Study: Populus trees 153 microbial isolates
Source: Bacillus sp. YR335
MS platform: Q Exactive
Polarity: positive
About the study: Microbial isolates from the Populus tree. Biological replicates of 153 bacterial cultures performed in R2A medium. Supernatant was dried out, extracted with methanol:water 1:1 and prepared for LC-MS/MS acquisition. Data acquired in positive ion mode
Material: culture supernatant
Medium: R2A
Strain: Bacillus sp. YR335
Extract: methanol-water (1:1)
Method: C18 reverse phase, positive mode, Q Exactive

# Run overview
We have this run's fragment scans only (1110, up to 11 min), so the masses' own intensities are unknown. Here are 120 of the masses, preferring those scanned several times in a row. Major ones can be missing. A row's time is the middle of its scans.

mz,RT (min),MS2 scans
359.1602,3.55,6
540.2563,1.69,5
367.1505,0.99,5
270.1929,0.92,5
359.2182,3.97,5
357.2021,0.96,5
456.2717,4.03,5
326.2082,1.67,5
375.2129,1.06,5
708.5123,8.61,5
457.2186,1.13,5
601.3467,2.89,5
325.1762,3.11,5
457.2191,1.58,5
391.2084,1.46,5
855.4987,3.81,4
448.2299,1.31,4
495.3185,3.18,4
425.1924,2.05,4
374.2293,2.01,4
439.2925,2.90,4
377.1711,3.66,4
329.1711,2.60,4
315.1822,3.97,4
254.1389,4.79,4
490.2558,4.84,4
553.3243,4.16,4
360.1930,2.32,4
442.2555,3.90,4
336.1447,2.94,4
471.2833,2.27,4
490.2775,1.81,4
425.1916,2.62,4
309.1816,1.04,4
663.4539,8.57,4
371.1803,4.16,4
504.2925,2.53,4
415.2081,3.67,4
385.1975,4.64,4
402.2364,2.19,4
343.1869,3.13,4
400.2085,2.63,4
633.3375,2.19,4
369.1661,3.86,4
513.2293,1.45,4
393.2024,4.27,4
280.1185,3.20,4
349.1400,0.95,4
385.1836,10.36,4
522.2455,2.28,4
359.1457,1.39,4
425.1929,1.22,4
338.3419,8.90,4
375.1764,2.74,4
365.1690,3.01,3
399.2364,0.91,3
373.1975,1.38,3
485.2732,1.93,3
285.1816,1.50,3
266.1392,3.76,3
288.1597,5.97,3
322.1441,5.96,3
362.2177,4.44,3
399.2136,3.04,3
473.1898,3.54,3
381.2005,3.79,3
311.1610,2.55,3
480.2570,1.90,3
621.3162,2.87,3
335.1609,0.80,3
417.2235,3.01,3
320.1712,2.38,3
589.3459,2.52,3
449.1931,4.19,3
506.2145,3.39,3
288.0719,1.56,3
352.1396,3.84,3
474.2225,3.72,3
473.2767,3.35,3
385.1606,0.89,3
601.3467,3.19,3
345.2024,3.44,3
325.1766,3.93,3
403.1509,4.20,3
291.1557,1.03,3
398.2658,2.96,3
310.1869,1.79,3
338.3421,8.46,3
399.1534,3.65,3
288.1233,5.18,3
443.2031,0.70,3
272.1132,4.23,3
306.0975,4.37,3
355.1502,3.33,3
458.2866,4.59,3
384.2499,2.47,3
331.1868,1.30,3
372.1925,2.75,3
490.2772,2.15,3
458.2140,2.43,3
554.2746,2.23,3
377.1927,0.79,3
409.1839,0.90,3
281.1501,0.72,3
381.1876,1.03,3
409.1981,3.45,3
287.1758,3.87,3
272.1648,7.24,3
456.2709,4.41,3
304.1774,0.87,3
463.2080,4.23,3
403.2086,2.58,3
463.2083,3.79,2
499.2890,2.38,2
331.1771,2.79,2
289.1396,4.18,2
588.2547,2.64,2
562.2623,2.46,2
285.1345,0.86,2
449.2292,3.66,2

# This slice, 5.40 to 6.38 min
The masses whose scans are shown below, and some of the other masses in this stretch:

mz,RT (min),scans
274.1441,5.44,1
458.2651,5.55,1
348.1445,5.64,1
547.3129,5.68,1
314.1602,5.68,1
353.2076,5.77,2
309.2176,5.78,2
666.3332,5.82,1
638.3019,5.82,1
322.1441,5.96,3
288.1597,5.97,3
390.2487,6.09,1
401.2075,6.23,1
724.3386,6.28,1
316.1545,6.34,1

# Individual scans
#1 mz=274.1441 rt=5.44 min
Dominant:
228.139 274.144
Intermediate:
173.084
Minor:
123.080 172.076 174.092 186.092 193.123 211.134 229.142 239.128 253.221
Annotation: Ion C16H20NO3+, likely [M+H]+ of C16H19NO3; structure open.
Peak assignments: m/z 274.144 C16H20NO3+ (precursor); m/z 228.139 C15H18NO+ (CH2O2 lost); m/z 174.092 C11H12NO+; m/z 173.084 C11H11NO+•

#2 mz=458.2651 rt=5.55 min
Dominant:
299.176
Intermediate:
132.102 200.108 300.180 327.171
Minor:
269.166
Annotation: Formula candidates: C25H36N3O5+, score 0.69. If right, neutral C25H35N3O5, [M+H]+. Assuming C25H36N3O5+: fragment formulas: 327.171 C19H23N2O3+, 299.176 C18H23N2O2+, 269.166 C17H21N2O+, 200.108 C13H14NO+, 132.102 C6H14NO2+.

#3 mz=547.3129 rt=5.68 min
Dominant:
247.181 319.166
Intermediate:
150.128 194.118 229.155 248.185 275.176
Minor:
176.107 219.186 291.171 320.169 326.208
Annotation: Formula candidates: C28H43N4O7+, score 0.49. Fragments with one fitting formula: 150.128 C10H16N+.

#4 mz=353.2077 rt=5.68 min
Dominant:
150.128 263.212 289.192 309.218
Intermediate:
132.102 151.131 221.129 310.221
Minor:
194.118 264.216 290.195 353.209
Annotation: Best ion formula, uncertain: C18H29N2O5+. Another ion of the same compound would help confirm this.
Peak assignments: m/z 353.209 C18H29N2O5+ (precursor); m/z 309.218 C17H29N2O3+ (CO2 lost); m/z 289.192 C17H25N2O2+ (CH2O2 + H2O lost); m/z 263.212 C16H27N2O+ (C2H2O4 lost); m/z 221.129 C12H17N2O2+; m/z 150.128 C10H16N+; m/z 132.102 C6H14NO2+

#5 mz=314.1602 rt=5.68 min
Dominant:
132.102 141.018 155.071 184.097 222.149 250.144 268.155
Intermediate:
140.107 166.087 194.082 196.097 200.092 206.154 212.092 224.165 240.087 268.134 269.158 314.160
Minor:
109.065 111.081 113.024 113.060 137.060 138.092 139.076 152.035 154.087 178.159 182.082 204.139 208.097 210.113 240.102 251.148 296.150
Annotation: Ion C15H24NO6+, likely [M+H]+ of C15H23NO6; structure open. Likely class: Carboxylic acids and derivatives.
Peak assignments: m/z 314.160 C15H24NO6+ (precursor); m/z 268.155 C14H22NO4+ (CH2O2 lost); m/z 250.144 C14H20NO3+ (CH2O2 + H2O lost); m/z 240.087 C11H14NO5+ (C4H10O lost); m/z 224.165 C13H22NO2+ (C2H2O4 lost); m/z 222.149 C13H20NO2+ (C2H4O4 lost); m/z 212.092 C10H14NO4+; m/z 210.113 C11H16NO3+; m/z 206.154 C13H20NO+; m/z 204.139 C13H18NO+; m/z 200.092 C9H14NO4+; m/z 196.097 C10H14NO3+; m/z 194.082 C10H12NO3+; m/z 184.097 C9H14NO3+; m/z 166.087 C9H12NO2+; m/z 155.071 C8H11O3+; m/z 152.035 C7H6NO3+; m/z 141.018 C6H5O4+; m/z 140.107 C8H14NO+; m/z 138.092 C8H12NO+; m/z 132.102 C6H14NO2+; m/z 113.024 C5H5O3+; m/z 111.081 C7H11O+; m/z 109.065 C7H9O+

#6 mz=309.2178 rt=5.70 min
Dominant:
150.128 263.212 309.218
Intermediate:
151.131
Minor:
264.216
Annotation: Ion formula C17H29N2O3+; adduct and structure open. Likely class: Carboxylic acids and derivatives.
Peak assignments: m/z 309.218 C17H29N2O3+ (precursor); m/z 263.212 C16H27N2O+ (CH2O2 lost); m/z 150.128 C10H16N+

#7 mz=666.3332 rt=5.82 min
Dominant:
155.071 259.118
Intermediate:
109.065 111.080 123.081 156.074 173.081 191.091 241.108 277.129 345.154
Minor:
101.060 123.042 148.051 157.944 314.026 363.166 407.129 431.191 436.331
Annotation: Ion C30H52NO15+, likely [M+NH4]+ of C30H48O15; structure open. Likely class: Carboxylic acids and derivatives.
Peak assignments: m/z 345.154 C16H25O8+; m/z 277.129 C12H21O7+; m/z 259.118 C12H19O6+; m/z 241.108 C12H17O5+; m/z 191.091 C8H15O5+; m/z 173.081 C8H13O4+; m/z 155.071 C8H11O3+; m/z 123.081 C8H11O+; m/z 111.080 C7H11O+; m/z 109.065 C7H9O+
Chance of each structure for C30H48O15 [M+NH4]+: CCOC(=O)CC(C)OC(=O)CC(C)OC(=O)CC(C)OC(=O)CC(C)OC(=O)CC(C)OC(=O)CC(C)OC(=O)CC(C)O (in silico), p=0.11; other, p=0.89

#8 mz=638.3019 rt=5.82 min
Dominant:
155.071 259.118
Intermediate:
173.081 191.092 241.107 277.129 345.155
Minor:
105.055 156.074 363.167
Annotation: [M+NH4]+ of C28H44O15, probably CC(O)CC(=O)OC(C)CC(=O)OC(C)CC(=O)OC(C)CC(=O)OC(C)CC(=O)OC(C)CC(=O)OC(C)CC(=O)O.
Peak assignments: m/z 345.155 C16H25O8+; m/z 277.129 C12H21O7+; m/z 259.118 C12H19O6+; m/z 241.107 C12H17O5+; m/z 191.092 C8H15O5+; m/z 173.081 C8H13O4+; m/z 155.071 C8H11O3+
Chance of each structure for C28H44O15 [M+NH4]+: CC(O)CC(=O)OC(C)CC(=O)OC(C)CC(=O)OC(C)CC(=O)OC(C)CC(=O)OC(C)CC(=O)OC(C)CC(=O)O, p=0.74; other, p=0.26

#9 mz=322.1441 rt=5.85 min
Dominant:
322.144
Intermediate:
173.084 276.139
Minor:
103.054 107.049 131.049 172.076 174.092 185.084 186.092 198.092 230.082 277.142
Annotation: Ion C20H20NO3+, likely [M+H]+ of C20H19NO3; structure open.
Peak assignments: m/z 322.144 C20H20NO3+ (precursor); m/z 276.139 C19H18NO+ (CH2O2 lost); m/z 230.082 C13H12NO3+ (C7H8 lost); m/z 198.092 C13H12NO+; m/z 186.092 C12H12NO+; m/z 174.092 C11H12NO+; m/z 173.084 C11H11NO+•; m/z 172.076 C11H10NO+; m/z 131.049 C9H7O+; m/z 103.054 C8H7+

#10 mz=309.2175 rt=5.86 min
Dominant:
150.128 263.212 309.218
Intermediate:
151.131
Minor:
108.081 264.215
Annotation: Ion formula C17H29N2O3+; adduct and structure open. Likely class: Carboxylic acids and derivatives.
Peak assignments: m/z 309.218 C17H29N2O3+ (precursor); m/z 263.212 C16H27N2O+ (CH2O2 lost); m/z 150.128 C10H16N+

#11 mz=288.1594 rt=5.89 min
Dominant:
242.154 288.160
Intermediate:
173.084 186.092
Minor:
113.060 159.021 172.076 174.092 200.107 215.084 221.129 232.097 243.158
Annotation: Ion C17H22NO3+, likely [M+H]+ of C17H21NO3; structure open.
Peak assignments: m/z 288.160 C17H22NO3+ (precursor); m/z 242.154 C16H20NO+ (CH2O2 lost); m/z 186.092 C12H12NO+; m/z 174.092 C11H12NO+; m/z 173.084 C11H11NO+•

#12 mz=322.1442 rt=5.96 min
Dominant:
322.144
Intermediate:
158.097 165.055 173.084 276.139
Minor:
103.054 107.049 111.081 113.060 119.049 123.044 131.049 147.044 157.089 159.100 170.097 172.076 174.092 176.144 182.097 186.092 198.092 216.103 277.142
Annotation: Ion C20H20NO3+, likely [M+H]+ of C20H19NO3; structure open.
Peak assignments: m/z 322.144 C20H20NO3+ (precursor); m/z 276.139 C19H18NO+ (CH2O2 lost); m/z 216.103 C13H14NO2+; m/z 198.092 C13H12NO+; m/z 182.097 C13H12N+; m/z 174.092 C11H12NO+; m/z 173.084 C11H11NO+•; m/z 170.097 C12H12N+; m/z 165.055 C9H9O3+; m/z 158.097 C11H12N+; m/z 147.044 C9H7O2+; m/z 131.049 C9H7O+; m/z 123.044 C7H7O2+; m/z 119.049 C8H7O+; m/z 111.081 C7H11O+; m/z 107.049 C7H7O+
Chance of each structure for C20H19NO3 [M+H]+: Cc1ccc(-c2ccccc2)n1C(Cc1ccc(O)cc1)C(=O)O, p=0.34; other, p=0.66

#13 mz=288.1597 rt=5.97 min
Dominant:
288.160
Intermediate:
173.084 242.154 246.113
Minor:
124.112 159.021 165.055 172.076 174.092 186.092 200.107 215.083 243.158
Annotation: Ion C17H22NO3+, likely [M+H]+ of C17H21NO3; structure open.
Peak assignments: m/z 288.160 C17H22NO3+ (precursor); m/z 246.113 C14H16NO3+ (C3H6 lost); m/z 242.154 C16H20NO+ (CH2O2 lost); m/z 200.107 C13H14NO+ (C4H8O2 lost); m/z 186.092 C12H12NO+; m/z 174.092 C11H12NO+; m/z 173.084 C11H11NO+•; m/z 172.076 C11H10NO+; m/z 165.055 C9H9O3+; m/z 124.112 C8H14N+

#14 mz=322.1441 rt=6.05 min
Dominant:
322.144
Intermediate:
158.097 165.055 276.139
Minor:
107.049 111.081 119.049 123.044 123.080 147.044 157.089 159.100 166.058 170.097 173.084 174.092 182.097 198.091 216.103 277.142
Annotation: Ion C20H20NO3+, likely [M+H]+ of C20H19NO3; structure open.
Peak assignments: m/z 322.144 C20H20NO3+ (precursor); m/z 276.139 C19H18NO+ (CH2O2 lost); m/z 216.103 C13H14NO2+; m/z 198.091 C13H12NO+; m/z 182.097 C13H12N+; m/z 174.092 C11H12NO+; m/z 173.084 C11H11NO+•; m/z 170.097 C12H12N+; m/z 165.055 C9H9O3+; m/z 158.097 C11H12N+; m/z 147.044 C9H7O2+; m/z 123.044 C7H7O2+; m/z 119.049 C8H7O+; m/z 107.049 C7H7O+
Chance of each structure for C20H19NO3 [M+H]+: Cc1ccc(-c2ccccc2)n1C(Cc1ccc(O)cc1)C(=O)O, p=0.34; other, p=0.66

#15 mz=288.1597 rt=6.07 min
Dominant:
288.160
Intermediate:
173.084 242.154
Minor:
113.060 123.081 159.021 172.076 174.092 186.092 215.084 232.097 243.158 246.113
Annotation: Ion C17H22NO3+, likely [M+H]+ of C17H21NO3; structure open.
Peak assignments: m/z 288.160 C17H22NO3+ (precursor); m/z 246.113 C14H16NO3+ (C3H6 lost); m/z 242.154 C16H20NO+ (CH2O2 lost); m/z 186.092 C12H12NO+; m/z 174.092 C11H12NO+; m/z 173.084 C11H11NO+•; m/z 172.076 C11H10NO+; m/z 123.081 C8H11O+; m/z 113.060 C6H9O2+

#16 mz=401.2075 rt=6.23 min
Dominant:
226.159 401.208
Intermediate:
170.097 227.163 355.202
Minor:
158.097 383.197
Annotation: Best ion formula, uncertain: C22H29N2O5+. Likely class: Carboxylic acids and derivatives.
Peak assignments: m/z 401.208 C22H29N2O5+ (precursor); m/z 383.197 C22H27N2O4+ (H2O lost); m/z 355.202 C21H27N2O3+ (CH2O2 lost); m/z 226.159 C16H20N+; m/z 170.097 C12H12N+

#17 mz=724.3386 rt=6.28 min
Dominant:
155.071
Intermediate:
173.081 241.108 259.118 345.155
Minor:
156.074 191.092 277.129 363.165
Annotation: Ion C32H54NO17+, likely [M+NH4]+ of C32H50O17; structure open. Likely class: Carboxylic acids and derivatives.
Peak assignments: m/z 345.155 C16H25O8+; m/z 259.118 C12H19O6+; m/z 241.108 C12H17O5+; m/z 191.092 C8H15O5+; m/z 173.081 C8H13O4+; m/z 155.071 C8H11O3+
Chance of each structure for C32H50O17 [M+NH4]+: CC(O)CC(=O)OC(C)CC(=O)OC(C)CC(=O)OC(C)CC(=O)OC(C)CC(=O)OC(C)CC(=O)OC(C)CC(=O)OC(C)CC(=O)O (in silico), p=0.24; other, p=0.76

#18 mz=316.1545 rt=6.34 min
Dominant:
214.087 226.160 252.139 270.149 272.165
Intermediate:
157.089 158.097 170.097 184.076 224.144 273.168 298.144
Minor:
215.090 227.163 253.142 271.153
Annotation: Ion C18H22NO4+, likely [M+H]+ of C18H21NO4; structure open.
Peak assignments: m/z 298.144 C18H20NO3+ (H2O lost); m/z 272.165 C17H22NO2+ (CO2 lost); m/z 270.149 C17H20NO2+ (CH2O2 lost); m/z 252.139 C17H18NO+ (CH2O2 + H2O lost); m/z 226.160 C16H20N+ (C2H2O4 lost); m/z 224.144 C16H18N+ (C2H4O4 lost); m/z 214.087 C13H12NO2+; m/z 184.076 C12H10NO+; m/z 170.097 C12H12N+; m/z 158.097 C11H12N+; m/z 157.089 C11H11N+•

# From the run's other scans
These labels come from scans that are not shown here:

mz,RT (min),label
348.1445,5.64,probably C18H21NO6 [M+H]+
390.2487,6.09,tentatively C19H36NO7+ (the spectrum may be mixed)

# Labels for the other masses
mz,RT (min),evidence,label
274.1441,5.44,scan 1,probably C16H19NO3 [M+H]+
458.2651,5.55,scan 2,no label
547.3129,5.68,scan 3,no label
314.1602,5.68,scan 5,probably C15H23NO6 [M+H]+
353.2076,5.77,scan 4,tentatively C18H29N2O5+
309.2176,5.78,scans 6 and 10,C17H29N2O3+
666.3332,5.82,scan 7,probably C30H48O15 [M+NH4]+
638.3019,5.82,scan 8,"likely CC(O)CC(=O)OC(C)CC(=O)OC(C)CC(=O)OC(C)CC(=O)OC(C)CC(=O)OC(C)CC(=O)OC(C)CC(=O)O, C28H44O15 [M+NH4]+, usually a lab contaminant"
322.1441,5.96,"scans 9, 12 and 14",probably C20H19NO3 [M+H]+
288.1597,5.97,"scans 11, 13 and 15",probably C17H21NO3 [M+H]+
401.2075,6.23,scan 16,tentatively C22H29N2O5+
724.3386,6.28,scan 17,probably C32H50O17 [M+NH4]+
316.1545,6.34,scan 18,probably C18H21NO4 [M+H]+